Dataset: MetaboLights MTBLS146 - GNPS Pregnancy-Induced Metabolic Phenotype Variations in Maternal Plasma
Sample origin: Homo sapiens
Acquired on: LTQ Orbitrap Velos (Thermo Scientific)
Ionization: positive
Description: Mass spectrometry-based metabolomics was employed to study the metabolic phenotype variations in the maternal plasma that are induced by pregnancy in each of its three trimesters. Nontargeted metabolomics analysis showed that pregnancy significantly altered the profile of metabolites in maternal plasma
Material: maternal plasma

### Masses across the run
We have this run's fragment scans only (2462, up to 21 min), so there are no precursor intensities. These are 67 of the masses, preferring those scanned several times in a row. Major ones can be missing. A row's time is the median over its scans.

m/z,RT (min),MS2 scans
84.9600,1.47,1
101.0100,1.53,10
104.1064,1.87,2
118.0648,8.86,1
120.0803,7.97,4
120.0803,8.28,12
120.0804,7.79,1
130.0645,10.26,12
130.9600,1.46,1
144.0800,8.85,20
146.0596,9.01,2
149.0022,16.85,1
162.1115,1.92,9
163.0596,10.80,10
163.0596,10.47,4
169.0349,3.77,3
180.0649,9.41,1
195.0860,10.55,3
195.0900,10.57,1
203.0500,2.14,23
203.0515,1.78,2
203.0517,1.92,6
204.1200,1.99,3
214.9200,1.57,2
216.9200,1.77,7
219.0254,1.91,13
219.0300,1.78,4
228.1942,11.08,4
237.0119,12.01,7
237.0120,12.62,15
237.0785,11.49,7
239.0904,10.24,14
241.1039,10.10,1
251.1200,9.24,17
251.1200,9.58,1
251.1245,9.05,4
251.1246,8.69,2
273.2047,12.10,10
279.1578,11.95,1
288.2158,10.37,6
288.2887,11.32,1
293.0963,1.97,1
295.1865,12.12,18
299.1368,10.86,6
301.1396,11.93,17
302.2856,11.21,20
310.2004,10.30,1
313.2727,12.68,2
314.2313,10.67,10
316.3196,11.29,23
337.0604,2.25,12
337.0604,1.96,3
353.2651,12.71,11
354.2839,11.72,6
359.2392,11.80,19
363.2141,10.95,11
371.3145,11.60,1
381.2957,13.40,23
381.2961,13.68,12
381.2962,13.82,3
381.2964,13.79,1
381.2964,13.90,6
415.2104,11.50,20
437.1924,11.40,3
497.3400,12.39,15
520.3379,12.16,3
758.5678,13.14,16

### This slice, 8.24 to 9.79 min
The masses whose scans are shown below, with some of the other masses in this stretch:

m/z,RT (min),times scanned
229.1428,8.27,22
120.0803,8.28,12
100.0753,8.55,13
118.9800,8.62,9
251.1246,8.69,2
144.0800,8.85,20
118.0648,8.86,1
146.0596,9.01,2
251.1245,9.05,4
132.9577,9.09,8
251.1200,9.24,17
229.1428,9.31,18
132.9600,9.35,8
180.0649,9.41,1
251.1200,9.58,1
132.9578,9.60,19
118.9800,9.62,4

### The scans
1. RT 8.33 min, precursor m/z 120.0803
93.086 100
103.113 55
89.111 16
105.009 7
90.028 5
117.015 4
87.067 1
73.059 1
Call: Ion formula probably C8H10N+. A better scan would help confirm this. Much of the strong signal is not assigned to this ion.

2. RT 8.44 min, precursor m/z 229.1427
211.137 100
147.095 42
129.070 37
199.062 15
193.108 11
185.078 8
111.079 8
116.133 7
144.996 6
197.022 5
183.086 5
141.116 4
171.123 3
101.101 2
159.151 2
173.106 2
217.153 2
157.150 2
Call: Ion formula probably C12H21O4+. A better scan would help confirm this. Much of the strong signal is not assigned to this ion.

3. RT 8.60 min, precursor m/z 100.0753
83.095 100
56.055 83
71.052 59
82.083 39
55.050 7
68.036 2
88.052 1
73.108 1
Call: Ion formula probably C5H10NO+. Much of the strong signal is not assigned to this ion.

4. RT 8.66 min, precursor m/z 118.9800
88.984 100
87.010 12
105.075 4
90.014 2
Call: Likely inorganic or metal-containing ion. A better scan would help confirm this.

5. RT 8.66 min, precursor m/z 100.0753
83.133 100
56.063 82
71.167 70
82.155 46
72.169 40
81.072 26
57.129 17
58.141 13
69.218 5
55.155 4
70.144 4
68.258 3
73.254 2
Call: Ion formula probably C5H10NO+. Much of the strong signal is not assigned to this ion.

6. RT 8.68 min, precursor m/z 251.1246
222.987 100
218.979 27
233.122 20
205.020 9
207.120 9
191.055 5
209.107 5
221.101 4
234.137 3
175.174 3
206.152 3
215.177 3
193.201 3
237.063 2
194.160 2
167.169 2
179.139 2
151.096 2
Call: Ion formula probably C12H20NaO4+. Another ion of the same compound would help confirm this. Much of the strong signal is not assigned to this ion.

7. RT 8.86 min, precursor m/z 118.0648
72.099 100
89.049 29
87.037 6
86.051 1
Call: Ion formula probably C8H8N+. A better scan would help confirm this. Much of the strong signal is not assigned to this ion.

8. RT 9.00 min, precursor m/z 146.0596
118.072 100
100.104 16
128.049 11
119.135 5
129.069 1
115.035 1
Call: Ion formula probably C9H8NO+. A better scan would help confirm this. Much of the strong signal is not assigned to this ion.

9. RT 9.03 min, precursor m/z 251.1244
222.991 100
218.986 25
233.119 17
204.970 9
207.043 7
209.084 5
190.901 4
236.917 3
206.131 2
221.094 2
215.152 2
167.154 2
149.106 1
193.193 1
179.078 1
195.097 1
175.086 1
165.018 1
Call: The ion is C12H20NaO4+. Another ion of the same compound would help confirm this. Much of the strong signal is not assigned to this ion.

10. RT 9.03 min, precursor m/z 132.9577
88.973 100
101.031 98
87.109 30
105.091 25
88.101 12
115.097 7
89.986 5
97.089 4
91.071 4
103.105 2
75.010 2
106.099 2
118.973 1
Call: Likely inorganic or metal-containing ion. A better scan would help confirm this.

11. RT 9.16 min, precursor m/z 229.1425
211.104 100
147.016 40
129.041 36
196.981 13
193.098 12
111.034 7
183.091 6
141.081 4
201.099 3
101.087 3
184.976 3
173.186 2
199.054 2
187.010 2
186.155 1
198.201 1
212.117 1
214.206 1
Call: Ion formula probably C12H21O4+. A better scan would help confirm this. Much of the strong signal is not assigned to this ion.

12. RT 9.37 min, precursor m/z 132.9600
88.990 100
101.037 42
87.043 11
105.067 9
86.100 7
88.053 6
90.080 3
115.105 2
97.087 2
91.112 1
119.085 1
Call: Likely inorganic or metal-containing ion. A better scan would help confirm this.

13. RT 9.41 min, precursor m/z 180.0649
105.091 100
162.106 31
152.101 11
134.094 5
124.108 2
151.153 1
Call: Ion formula probably C9H10NO3+. A better scan would help confirm this. Much of the strong signal is not assigned to this ion.

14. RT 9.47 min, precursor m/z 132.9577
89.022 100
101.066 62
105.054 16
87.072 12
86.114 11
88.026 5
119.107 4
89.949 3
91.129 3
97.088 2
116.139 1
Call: Likely inorganic or metal-containing ion. A better scan would help confirm this.

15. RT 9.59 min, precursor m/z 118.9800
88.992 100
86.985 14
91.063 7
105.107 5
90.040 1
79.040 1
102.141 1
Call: Likely inorganic or metal-containing ion. A better scan would help confirm this.

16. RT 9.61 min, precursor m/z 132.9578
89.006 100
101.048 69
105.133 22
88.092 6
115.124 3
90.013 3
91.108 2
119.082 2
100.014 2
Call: Likely inorganic or metal-containing ion. A better scan would help confirm this.

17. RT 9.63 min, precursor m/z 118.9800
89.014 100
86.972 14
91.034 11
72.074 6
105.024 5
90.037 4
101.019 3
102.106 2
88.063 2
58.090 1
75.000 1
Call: Likely inorganic or metal-containing ion. A better scan would help confirm this.

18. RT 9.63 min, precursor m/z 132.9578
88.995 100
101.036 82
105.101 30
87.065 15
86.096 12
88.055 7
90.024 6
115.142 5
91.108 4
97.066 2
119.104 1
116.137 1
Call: Likely inorganic or metal-containing ion. A better scan would help confirm this.

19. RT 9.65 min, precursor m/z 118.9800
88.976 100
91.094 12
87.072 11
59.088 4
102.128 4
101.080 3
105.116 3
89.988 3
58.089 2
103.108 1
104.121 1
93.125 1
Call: Likely inorganic or metal-containing ion. A better scan would help confirm this.

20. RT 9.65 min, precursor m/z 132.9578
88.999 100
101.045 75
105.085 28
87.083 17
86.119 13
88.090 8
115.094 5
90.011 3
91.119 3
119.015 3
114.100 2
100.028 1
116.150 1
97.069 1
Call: Likely inorganic or metal-containing ion. A better scan would help confirm this.

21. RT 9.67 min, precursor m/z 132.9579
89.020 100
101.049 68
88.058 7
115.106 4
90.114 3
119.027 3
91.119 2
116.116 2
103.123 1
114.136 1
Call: Likely inorganic or metal-containing ion. A better scan would help confirm this.

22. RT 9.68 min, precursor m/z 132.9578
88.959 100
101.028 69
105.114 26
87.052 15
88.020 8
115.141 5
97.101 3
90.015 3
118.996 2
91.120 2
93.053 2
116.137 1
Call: Likely inorganic or metal-containing ion. A better scan would help confirm this.

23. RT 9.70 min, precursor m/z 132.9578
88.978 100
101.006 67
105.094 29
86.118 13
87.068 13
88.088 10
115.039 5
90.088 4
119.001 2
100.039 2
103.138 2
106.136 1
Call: Likely inorganic or metal-containing ion. A better scan would help confirm this.

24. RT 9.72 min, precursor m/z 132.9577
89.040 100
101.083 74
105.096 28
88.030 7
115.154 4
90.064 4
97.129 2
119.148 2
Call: Likely inorganic or metal-containing ion. A better scan would help confirm this.

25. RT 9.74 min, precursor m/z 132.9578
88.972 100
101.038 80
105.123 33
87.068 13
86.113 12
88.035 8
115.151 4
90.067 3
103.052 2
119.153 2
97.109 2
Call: Likely inorganic or metal-containing ion. A better scan would help confirm this.

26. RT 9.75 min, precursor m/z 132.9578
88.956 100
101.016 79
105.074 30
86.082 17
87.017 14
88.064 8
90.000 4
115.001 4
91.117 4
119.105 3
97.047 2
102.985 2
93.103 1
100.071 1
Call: Likely inorganic or metal-containing ion. A better scan would help confirm this.

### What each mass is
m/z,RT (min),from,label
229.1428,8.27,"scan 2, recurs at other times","tentatively C12H21O4+ (the spectrum may be mixed) (perhaps background, or a peak's tail)"
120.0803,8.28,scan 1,tentatively C8H10N+ (the spectrum may be mixed)
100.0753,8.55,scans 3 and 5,tentatively C5H10NO+ (the spectrum may be mixed)
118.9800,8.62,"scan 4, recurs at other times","probably an inorganic or metal-containing ion (perhaps background, or a peak's tail)"
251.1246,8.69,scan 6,tentatively C12H20NaO4+ (the spectrum may be mixed)
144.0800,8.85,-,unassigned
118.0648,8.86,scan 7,tentatively C8H8N+ (the spectrum may be mixed)
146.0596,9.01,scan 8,tentatively C9H8NO+ (the spectrum may be mixed)
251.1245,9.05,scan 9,probably C12H20NaO4+ (the spectrum may be mixed)
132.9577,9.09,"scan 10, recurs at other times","probably an inorganic or metal-containing ion (perhaps background, or a peak's tail)"
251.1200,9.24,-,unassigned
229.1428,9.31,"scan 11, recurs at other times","tentatively C12H21O4+ (the spectrum may be mixed) (perhaps background, or a peak's tail)"
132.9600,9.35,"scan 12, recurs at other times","probably an inorganic or metal-containing ion (perhaps background, or a peak's tail)"
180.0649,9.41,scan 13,tentatively C9H10NO3+ (the spectrum may be mixed)
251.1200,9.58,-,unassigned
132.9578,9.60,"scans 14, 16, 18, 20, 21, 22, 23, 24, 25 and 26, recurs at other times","probably an inorganic or metal-containing ion (perhaps background, or a peak's tail)"
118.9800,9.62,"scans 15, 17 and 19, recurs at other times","probably an inorganic or metal-containing ion (perhaps background, or a peak's tail)"